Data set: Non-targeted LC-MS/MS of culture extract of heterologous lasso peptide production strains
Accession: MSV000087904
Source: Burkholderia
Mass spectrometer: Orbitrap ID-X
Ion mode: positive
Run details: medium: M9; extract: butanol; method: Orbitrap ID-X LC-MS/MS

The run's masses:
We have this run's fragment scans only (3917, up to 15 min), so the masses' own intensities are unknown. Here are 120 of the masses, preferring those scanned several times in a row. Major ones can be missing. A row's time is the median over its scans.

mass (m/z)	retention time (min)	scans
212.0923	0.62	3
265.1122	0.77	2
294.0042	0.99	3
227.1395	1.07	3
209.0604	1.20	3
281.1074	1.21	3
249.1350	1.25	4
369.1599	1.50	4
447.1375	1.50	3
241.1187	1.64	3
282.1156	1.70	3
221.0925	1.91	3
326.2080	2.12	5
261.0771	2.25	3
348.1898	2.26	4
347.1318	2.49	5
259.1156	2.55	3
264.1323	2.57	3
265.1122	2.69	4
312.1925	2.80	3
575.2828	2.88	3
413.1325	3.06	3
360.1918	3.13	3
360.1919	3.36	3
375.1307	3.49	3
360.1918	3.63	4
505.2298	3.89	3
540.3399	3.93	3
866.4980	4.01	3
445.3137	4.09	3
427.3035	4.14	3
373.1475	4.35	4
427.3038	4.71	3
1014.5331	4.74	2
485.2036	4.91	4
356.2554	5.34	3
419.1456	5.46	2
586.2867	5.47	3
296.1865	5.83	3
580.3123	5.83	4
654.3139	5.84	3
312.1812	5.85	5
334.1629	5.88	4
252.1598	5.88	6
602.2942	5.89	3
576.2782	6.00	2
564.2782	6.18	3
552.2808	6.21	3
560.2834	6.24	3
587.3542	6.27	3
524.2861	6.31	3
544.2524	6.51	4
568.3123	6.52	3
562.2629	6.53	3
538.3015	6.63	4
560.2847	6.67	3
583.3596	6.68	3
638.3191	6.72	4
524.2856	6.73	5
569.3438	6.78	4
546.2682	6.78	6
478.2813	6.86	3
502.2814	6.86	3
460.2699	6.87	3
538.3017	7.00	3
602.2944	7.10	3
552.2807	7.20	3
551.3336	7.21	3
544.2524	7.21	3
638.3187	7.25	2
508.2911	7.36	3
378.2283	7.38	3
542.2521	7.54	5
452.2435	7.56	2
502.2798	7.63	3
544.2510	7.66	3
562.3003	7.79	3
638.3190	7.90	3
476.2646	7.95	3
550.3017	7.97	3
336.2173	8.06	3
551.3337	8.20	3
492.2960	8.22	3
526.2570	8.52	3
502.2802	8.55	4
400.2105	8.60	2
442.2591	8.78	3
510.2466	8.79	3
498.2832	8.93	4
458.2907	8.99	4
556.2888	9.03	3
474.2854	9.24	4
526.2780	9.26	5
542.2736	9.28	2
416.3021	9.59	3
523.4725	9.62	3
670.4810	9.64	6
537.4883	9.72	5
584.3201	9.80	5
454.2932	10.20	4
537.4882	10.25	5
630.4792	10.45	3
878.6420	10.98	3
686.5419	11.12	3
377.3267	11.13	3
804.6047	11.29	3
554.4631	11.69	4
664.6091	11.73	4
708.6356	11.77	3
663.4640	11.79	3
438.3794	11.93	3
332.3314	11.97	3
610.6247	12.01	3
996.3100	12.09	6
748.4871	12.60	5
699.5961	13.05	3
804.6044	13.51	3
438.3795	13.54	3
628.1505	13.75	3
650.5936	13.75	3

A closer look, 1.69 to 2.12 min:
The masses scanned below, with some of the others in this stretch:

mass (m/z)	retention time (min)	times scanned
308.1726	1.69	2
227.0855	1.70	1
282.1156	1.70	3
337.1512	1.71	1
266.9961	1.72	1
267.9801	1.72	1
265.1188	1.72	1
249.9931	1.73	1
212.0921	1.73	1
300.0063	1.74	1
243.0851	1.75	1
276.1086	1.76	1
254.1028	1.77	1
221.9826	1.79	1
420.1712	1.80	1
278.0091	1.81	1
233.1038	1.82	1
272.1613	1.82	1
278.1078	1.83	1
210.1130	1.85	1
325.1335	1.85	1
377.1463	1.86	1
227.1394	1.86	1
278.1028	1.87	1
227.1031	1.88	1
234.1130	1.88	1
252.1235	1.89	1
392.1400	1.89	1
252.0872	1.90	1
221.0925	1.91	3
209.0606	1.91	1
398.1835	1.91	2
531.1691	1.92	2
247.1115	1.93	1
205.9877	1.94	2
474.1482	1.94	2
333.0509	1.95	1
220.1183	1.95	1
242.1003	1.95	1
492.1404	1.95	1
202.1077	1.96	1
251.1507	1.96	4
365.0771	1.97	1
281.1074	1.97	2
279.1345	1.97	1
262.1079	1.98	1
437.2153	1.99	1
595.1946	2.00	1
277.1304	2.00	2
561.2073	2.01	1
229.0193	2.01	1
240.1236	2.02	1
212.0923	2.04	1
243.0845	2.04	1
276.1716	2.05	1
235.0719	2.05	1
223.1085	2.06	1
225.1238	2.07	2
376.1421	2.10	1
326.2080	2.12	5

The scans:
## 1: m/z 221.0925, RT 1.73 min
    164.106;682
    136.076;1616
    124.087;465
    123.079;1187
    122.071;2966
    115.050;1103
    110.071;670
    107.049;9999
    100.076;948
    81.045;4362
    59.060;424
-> C11H13N2O3+; most likely C11H12N2O3 as [M+H]+. No structure assigned. Estimated probability 0.97.
Structure candidates for C11H12N2O3 [M+H]+, most likely first: O=C1CNC(=O)C(Cc2ccc(O)cc2)N1 0.46 | not listed 0.54
Assigned peaks: 136.076 C8H10NO+ loss of C3H3NO2 | 115.050 C4H7N2O2+ | 107.049 C7H7O+ | 100.076 C5H10NO+ | 81.045 C4H5N2+ | 59.060 C2H7N2+

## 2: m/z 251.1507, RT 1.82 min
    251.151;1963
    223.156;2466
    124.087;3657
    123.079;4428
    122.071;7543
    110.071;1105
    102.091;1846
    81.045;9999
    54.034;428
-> C12H19N4O2+; most likely C12H18N4O2 as [M+H]+. No structure assigned. Estimated probability 0.73.
Structure candidates for C12H18N4O2 [M+H]+, most likely first: CC(=CCCO)N(C=O)Cc1cnc(C)nc1N 0.19 | CCC(=O)C(C)N(C=O)Cc1cnc(C)nc1N (in silico) 0.09 | not listed 0.72
Assigned peaks: 251.151 precursor | 223.156 C11H19N4O+ loss of CO | 124.087 C6H10N3+ | 123.079 C6H9N3+• | 122.071 C6H8N3+ | 110.071 C5H8N3+ | 102.091 C5H12NO+ | 81.045 C4H5N2+ | 54.034 C3H4N+

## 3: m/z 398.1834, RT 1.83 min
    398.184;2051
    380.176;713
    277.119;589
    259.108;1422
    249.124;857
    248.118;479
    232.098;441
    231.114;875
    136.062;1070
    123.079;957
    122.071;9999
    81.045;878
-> Candidate ion formulas, none certain: C20H24N5O4+ 0.62. If right, neutral C20H23N5O4, [M+H]+. If C20H24N5O4+: fragments: 277.119 C14H17N2O4+, 259.108 C14H15N2O3+, 249.124 C13H17N2O3+, 248.118 C16H14N3+, 232.098 C13H14NO3+, 231.114 C13H15N2O2+, 136.062 C5H6N5+, 122.071 C6H8N3+, 81.045 C4H5N2+.

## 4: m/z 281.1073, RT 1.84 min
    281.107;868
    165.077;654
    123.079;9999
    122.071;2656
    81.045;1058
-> [M+H]+ of C12H16N4O2S; best candidate, uncertain: Cc1ncc(Cn2c(C)c(CCO)sc2=O)c(N)n1. Estimated probability 0.66.
Structure candidates for C12H16N4O2S [M+H]+, most likely first: Cc1ncc(Cn2c(C)c(CCO)sc2=O)c(N)n1 0.66 | not listed 0.34
Assigned peaks: 281.107 precursor | 165.077 C7H9N4O+ | 123.079 C6H9N3+• | 122.071 C6H8N3+ | 81.045 C4H5N2+

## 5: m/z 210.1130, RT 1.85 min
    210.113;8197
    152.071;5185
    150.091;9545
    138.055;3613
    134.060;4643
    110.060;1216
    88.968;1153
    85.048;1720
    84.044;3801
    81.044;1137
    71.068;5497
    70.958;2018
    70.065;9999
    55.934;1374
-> C11H16NO3+; most likely C11H15NO3 as [M+H]+. No structure assigned. Estimated probability 0.79.
Assigned peaks: 210.113 precursor | 152.071 C8H10NO2+ loss of C3H6O | 150.091 C9H12NO+ loss of C2H4O2 | 138.055 C7H8NO2+ loss of C4H8O | 134.060 C8H8NO+ loss of C3H8O2 | 110.060 C6H8NO+ | 84.044 C4H6NO+ | 70.065 C4H8N+

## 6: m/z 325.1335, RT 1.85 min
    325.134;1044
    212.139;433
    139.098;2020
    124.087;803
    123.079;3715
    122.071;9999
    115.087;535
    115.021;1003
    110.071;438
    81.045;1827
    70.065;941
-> Candidate ion formulas, none certain: C14H21N4O3S+ 0.62. If right, neutral C14H20N4O3S, [M+H]+. If C14H21N4O3S+: assigned ions: 212.139 C10H18N3O2+, 139.098 C6H11N4+, 124.087 C6H10N3+, 122.071 C6H8N3+, 115.087 C5H11N2O+, 115.021 C5H7OS+, 110.071 C5H8N3+, 81.045 C4H5N2+, 70.065 C4H8N+.

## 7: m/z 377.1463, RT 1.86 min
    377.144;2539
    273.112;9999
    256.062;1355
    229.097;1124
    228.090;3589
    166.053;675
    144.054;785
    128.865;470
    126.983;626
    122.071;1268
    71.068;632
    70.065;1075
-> Low-mass fragments fit 122.071 C6H8N3+, 70.065 C4H8N+.

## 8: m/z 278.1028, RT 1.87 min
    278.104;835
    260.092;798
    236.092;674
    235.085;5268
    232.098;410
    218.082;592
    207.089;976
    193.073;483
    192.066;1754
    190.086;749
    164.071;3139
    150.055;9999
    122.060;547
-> C14H16NO5+; most likely C14H15NO5 as [M+H]+. No structure assigned. Estimated probability 0.75.
Assigned peaks: 278.104 precursor | 260.092 C14H14NO4+ loss of H2O | 236.092 C12H14NO4+ loss of C2H2O | 235.085 C12H13NO4+• | 218.082 C12H12NO3+ loss of C2H4O2 | 192.066 C10H10NO3+ loss of C4H6O2 | 190.086 C11H12NO2+ loss of C3H4O3 | 164.071 C9H10NO2+ | 150.055 C8H8NO2+ | 122.060 C7H8NO+

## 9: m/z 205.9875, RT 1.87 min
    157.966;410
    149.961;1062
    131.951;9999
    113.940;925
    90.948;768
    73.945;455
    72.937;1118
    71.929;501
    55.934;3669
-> Reads as inorganic or metal-containing ion. Estimated probability 0.80.

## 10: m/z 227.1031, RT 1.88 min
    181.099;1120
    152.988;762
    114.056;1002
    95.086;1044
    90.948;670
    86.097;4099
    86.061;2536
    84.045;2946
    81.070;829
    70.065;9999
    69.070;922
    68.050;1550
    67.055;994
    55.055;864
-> C10H15N2O4+; most likely C10H14N2O4 as [M+H]+. No structure assigned. Estimated probability 0.83.
Assigned peaks: 114.056 C5H8NO2+ | 95.086 C7H11+ | 86.097 C5H12N+ | 86.061 C4H8NO+ | 84.045 C4H6NO+ | 81.070 C6H9+ | 70.065 C4H8N+ | 69.070 C5H9+ | 68.050 C4H6N+ | 67.055 C5H7+ | 55.055 C4H7+

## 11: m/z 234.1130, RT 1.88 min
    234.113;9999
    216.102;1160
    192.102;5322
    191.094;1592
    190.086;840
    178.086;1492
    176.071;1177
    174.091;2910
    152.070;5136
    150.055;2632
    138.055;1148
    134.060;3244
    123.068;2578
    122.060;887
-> The ion is C13H16NO3+. Estimated probability 1.00.
Assigned peaks: 234.113 precursor | 216.102 C13H14NO2+ loss of H2O | 192.102 C11H14NO2+ loss of C2H2O | 191.094 C11H13NO2+• | 190.086 C11H12NO2+ loss of C2H4O | 178.086 C10H12NO2+ loss of C3H4O | 176.071 C10H10NO2+ loss of C3H6O | 174.091 C11H12NO+ loss of C2H4O2 | 152.070 C8H10NO2+ loss of C5H6O | 150.055 C8H8NO2+ loss of C5H8O | 138.055 C7H8NO2+ loss of C6H8O | 134.060 C8H8NO+ | 123.068 C7H9NO+• | 122.060 C7H8NO+

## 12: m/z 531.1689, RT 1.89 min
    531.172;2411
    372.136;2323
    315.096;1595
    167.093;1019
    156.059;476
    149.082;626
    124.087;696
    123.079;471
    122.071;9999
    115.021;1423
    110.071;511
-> Low-mass fragments fit 124.087 C6H10N3+, 122.071 C6H8N3+, 110.071 C5H8N3+.

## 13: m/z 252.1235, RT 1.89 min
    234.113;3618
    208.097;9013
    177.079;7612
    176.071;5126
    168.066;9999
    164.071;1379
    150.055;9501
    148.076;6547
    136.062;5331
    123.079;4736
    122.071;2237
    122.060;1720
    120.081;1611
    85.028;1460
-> The ion is C13H18NO4+. Estimated probability 1.00.
Assigned peaks: 234.113 C13H16NO3+ loss of H2O | 208.097 C11H14NO3+ loss of C2H4O | 177.079 C10H11NO2+• | 176.071 C10H10NO2+ loss of C3H8O2 | 168.066 C8H10NO3+ loss of C5H8O | 164.071 C9H10NO2+ loss of C4H8O2 | 150.055 C8H8NO2+ | 148.076 C9H10NO+ | 122.060 C7H8NO+ | 120.081 C8H10N+ | 85.028 C4H5O2+

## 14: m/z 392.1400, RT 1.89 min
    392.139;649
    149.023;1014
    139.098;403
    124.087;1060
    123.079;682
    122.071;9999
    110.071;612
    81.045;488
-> Low-mass fragments fit 124.087 C6H10N3+, 122.071 C6H8N3+, 110.071 C5H8N3+. Candidate ion formulas, none certain: C17H22N5O4S+ 0.24.

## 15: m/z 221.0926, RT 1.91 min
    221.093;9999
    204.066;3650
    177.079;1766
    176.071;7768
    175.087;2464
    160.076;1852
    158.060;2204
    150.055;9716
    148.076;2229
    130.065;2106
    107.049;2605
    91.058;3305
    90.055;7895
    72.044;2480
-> C11H13N2O3+; most likely C11H12N2O3 as [M+H]+. No structure assigned. Estimated probability 0.85.
Assigned peaks: 221.093 precursor | 204.066 C11H10NO3+ loss of NH3 | 177.079 C10H11NO2+• | 176.071 C10H10NO2+ loss of CH3NO | 175.087 C10H11N2O+ loss of CH2O2 | 160.076 C10H10NO+ loss of CH3NO2 | 158.060 C10H8NO+ loss of CH5NO2 | 150.055 C8H8NO2+ loss of C3H5NO | 148.076 C9H10NO+ loss of C2H3NO2 | 130.065 C9H8N+ loss of C2H5NO3 | 107.049 C7H7O+ | 90.055 C3H8NO2+ | 72.044 C3H6NO+

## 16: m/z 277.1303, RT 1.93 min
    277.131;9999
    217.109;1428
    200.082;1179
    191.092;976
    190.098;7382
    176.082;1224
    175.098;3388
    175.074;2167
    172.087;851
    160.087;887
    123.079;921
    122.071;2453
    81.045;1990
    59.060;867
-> Losses from the precursor: C2H4O2 to 217.109. Candidate ion formulas, none certain: C13H17N4O3+ 0.74. If right, neutral C13H16N4O3, [M+H]+. If C13H17N4O3+: peaks explained: 217.109 C11H13N4O+, 200.082 C11H10N3O+, 191.092 C9H11N4O+, 190.098 C10H12N3O+, 176.082 C9H10N3O+, 175.098 C9H11N4+, 172.087 C10H10N3+, 160.087 C9H10N3+, 122.071 C6H8N3+, 81.045 C4H5N2+, 59.060 C2H7N2+.

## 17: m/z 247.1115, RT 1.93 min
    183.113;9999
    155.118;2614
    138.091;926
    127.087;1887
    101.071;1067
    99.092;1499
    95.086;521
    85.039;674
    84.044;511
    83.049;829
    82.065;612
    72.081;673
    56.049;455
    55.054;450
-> C10H19N2O3S+; most likely C10H18N2O3S as [M+H]+. No structure assigned. Estimated probability 0.97.
Assigned peaks: 183.113 C9H15N2O2+ loss of CH4OS | 155.118 C8H15N2O+ loss of C2H4O2S | 138.091 C8H12NO+ | 127.087 C6H11N2O+ | 101.071 C4H9N2O+ | 99.092 C5H11N2+ | 95.086 C7H11+ | 85.039 C3H5N2O+ | 84.044 C4H6NO+ | 83.049 C5H7O+ | 82.065 C5H8N+ | 72.081 C4H10N+ | 56.049 C3H6N+ | 55.054 C4H7+

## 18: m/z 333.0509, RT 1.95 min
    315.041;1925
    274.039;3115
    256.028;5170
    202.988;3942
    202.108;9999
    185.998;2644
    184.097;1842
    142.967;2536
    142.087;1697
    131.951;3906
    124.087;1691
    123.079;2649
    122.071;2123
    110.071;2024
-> Low-mass fragments fit 142.087 C7H12NO2+, 124.087 C6H10N3+, 122.071 C6H8N3+, 110.071 C5H8N3+.

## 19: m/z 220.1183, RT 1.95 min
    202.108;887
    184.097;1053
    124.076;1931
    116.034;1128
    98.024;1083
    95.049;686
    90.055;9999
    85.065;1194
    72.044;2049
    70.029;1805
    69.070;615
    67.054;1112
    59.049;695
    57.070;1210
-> [M+H]+, C9H17NO5, CC(C)(CO)C(O)C(=O)NCCC(=O)O, pantothenic acid [level 2].
Assigned peaks: 202.108 C9H16NO4+ loss of H2O | 184.097 C9H14NO3+ loss of 2 H2O | 124.076 C7H10NO+ | 116.034 C4H6NO3+ | 98.024 C4H4NO2+ | 95.049 C6H7O+ | 90.055 C3H8NO2+ | 85.065 C5H9O+ | 72.044 C3H6NO+ | 70.029 C3H4NO+ | 69.070 C5H9+ | 67.054 C5H7+ | 59.049 C3H7O+ | 57.070 C4H9+

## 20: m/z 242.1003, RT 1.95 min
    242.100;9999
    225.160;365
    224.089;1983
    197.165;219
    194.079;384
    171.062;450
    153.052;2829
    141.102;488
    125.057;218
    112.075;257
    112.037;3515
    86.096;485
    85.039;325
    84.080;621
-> Elutes with scan 19, and the two masses fit one molecule, C9H17NO5, as [M+H]+ there and [M+Na]+ here. C9H17NO5, [M+Na]+: pantothenic acid or an isomer (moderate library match). CC(C)(CO)C(O)C(=O)NCCC(=O)O.
Assigned peaks: 242.100 precursor | 224.089 C9H15NNaO4+ loss of H2O | 194.079 C8H13NNaO3+ loss of CH4O2 | 171.062 C6H12NaO4+ loss of C3H5NO | 153.052 C6H10NaO3+ loss of C3H7NO2 | 112.037 C3H7NNaO2+

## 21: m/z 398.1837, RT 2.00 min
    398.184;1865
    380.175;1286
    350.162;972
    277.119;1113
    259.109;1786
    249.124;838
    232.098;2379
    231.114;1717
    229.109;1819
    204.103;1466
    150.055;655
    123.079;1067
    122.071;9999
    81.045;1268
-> Low-mass fragments fit 122.071 C6H8N3+, 81.045 C4H5N2+.

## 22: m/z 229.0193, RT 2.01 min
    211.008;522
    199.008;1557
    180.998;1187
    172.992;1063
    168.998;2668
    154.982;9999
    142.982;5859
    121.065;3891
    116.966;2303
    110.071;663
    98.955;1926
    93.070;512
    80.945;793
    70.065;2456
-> Losses from the precursor: CH2O to 199.008, C2H4O2 to 168.998.

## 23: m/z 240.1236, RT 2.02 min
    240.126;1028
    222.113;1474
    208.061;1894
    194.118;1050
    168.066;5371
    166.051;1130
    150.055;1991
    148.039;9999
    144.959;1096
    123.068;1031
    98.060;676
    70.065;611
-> Tentative composition C12H18NO4+.

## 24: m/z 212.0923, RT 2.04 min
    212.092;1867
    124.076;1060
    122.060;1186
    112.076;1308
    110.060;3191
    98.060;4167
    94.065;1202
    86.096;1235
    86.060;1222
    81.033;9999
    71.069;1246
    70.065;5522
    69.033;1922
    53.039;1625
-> The ion is C10H14NO4+. Estimated probability 0.99.
Assigned peaks: 212.092 precursor | 124.076 C7H10NO+ loss of C3H4O3 | 122.060 C7H8NO+ loss of C3H6O3 | 112.076 C6H10NO+ | 110.060 C6H8NO+ | 98.060 C5H8NO+ | 94.065 C6H8N+ | 86.060 C4H8NO+ | 81.033 C5H5O+ | 70.065 C4H8N+ | 69.033 C4H5O+ | 53.039 C4H5+

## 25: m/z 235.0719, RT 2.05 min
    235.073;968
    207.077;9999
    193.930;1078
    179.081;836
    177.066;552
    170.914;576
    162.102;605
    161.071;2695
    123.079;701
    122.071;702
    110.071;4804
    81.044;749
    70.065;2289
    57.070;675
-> Tentative composition C11H11N2O4+. Estimated probability 0.51.
Assigned peaks: 235.073 precursor | 207.077 C10H11N2O3+ loss of CO | 179.081 C9H11N2O2+ loss of C2O2 | 177.066 C9H9N2O2+ loss of C2H2O2 | 161.071 C9H9N2O+ loss of C2H2O3 | 123.079 C8H11O+ | 81.044 C4H5N2+

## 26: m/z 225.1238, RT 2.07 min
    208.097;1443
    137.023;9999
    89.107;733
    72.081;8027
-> Tentatively N-(4-aminobutyl)-2,5-dihydroxybenzamide, NCCCCNC(=O)c1cc(O)ccc1O or a related isomer (C11H16N2O3, [M+H]+). Estimated probability 0.52.
Structure candidates for C11H16N2O3 [M+H]+, most likely first: N-(4-aminobutyl)-2,5-dihydroxybenzamide, NCCCCNC(=O)c1cc(O)ccc1O 0.46 | Aminochelin, NCCCCNC(=O)c1cccc(O)c1O 0.10 | N-(1-aminobutyl)-2,3-dihydroxybenzamide, CCCC(N)NC(=O)c1cccc(O)c1O 0.07 | not listed 0.37
Assigned peaks: 208.097 C11H14NO3+ loss of NH3 | 137.023 C7H5O3+ loss of C4H12N2 | 89.107 C4H13N2+ | 72.081 C4H10N+

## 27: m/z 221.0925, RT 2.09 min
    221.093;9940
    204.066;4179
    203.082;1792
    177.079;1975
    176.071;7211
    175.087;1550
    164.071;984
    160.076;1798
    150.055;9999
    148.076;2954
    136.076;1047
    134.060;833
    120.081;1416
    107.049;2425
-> The ion is C11H13N2O3+. Estimated probability 1.00.
Assigned peaks: 221.093 precursor | 204.066 C11H10NO3+ loss of NH3 | 203.082 C11H11N2O2+ loss of H2O | 177.079 C10H11NO2+• | 176.071 C10H10NO2+ loss of CH3NO | 175.087 C10H11N2O+ loss of CH2O2 | 164.071 C9H10NO2+ loss of C2H3NO | 160.076 C10H10NO+ loss of CH3NO2 | 150.055 C8H8NO2+ loss of C3H5NO | 148.076 C9H10NO+ loss of C2H3NO2 | 136.076 C8H10NO+ loss of C3H3NO2 | 134.060 C8H8NO+ loss of C3H5NO2 | 120.081 C8H10N+ | 107.049 C7H7O+

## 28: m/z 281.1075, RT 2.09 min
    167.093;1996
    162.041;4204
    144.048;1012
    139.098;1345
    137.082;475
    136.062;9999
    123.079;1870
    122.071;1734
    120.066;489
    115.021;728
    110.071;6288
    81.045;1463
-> C12H17N4O2S+; most likely C12H16N4O2S as [M+H]+. No structure assigned. Estimated probability 0.79. Class: Diazines. A better scan would help confirm this.
Structure candidates for C12H16N4O2S [M+H]+, most likely first: Cc1ncc(Cn2c(C)c(CCO)sc2=O)c(N)n1 0.29 | not listed 0.71
Assigned peaks: 167.093 C7H11N4O+ | 144.048 C6H10NOS+ | 139.098 C6H11N4+ | 137.082 C6H9N4+ | 123.079 C6H9N3+• | 122.071 C6H8N3+ | 115.021 C5H7OS+ | 110.071 C5H8N3+ | 81.045 C4H5N2+

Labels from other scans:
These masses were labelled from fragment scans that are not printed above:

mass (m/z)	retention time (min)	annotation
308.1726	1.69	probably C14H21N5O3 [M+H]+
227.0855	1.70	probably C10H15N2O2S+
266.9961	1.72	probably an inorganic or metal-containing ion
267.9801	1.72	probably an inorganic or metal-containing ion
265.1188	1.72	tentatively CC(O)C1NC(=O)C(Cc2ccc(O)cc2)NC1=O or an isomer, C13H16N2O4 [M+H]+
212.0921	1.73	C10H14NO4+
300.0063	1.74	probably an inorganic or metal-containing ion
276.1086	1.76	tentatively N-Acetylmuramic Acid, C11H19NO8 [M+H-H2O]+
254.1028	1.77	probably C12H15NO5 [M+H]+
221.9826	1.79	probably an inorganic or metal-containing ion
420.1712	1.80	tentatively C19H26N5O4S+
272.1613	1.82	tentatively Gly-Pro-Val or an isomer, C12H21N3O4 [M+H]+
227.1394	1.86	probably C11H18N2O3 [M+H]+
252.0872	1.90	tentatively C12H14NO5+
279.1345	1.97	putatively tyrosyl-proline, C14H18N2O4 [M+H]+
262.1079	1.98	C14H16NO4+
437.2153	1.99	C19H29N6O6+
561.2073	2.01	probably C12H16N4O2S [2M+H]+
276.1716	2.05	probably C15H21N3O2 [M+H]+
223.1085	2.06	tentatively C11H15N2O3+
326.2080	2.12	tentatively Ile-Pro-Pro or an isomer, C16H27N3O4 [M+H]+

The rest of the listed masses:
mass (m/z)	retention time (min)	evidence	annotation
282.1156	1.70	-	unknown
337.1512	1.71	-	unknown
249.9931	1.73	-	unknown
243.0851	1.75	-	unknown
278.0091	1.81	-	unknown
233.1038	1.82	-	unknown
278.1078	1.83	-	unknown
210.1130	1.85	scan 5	probably C11H15NO3 [M+H]+
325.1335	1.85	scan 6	unknown
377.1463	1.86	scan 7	unknown
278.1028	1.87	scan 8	probably C14H15NO5 [M+H]+
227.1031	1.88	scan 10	probably C10H14N2O4 [M+H]+
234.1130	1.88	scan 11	C13H16NO3+
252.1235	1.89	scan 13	C13H18NO4+
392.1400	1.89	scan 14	unknown
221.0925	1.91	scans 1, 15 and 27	probably C11H12N2O3 [M+H]+
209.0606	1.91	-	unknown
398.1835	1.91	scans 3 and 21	unknown
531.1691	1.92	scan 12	unknown
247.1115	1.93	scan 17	probably C10H18N2O3S [M+H]+
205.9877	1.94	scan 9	probably an inorganic or metal-containing ion
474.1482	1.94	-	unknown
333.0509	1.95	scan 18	unknown
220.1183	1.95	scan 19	putatively pantothenic acid, C9H17NO5 [M+H]+
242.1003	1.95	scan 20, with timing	probably [M+Na]+ of the molecule that gives 220.1183 (putatively pantothenic acid)
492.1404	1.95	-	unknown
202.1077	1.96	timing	probably [M+H-H2O]+ of the molecule that gives 220.1183 (putatively pantothenic acid)
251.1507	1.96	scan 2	probably C12H18N4O2 [M+H]+
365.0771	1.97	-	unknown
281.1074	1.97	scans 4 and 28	tentatively Cc1ncc(Cn2c(C)c(CCO)sc2=O)c(N)n1, C12H16N4O2S [M+H]+
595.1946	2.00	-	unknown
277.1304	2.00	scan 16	unknown
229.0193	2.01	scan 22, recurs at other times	unknown (perhaps background, or a peak's tail)
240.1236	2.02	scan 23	tentatively C12H18NO4+
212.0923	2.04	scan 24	C10H14NO4+
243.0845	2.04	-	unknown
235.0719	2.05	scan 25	tentatively C11H11N2O4+
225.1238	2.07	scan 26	tentatively N-(4-aminobutyl)-2,5-dihydroxybenzamide or an isomer, C11H16N2O3 [M+H]+
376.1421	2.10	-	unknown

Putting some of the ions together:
- At 1.95 min, 3 masses probably come from one molecule, putatively pantothenic acid (C9H17NO5): 220.1183 [M+H]+, 242.1003 [M+Na]+ and 202.1077 [M+H-H2O]+.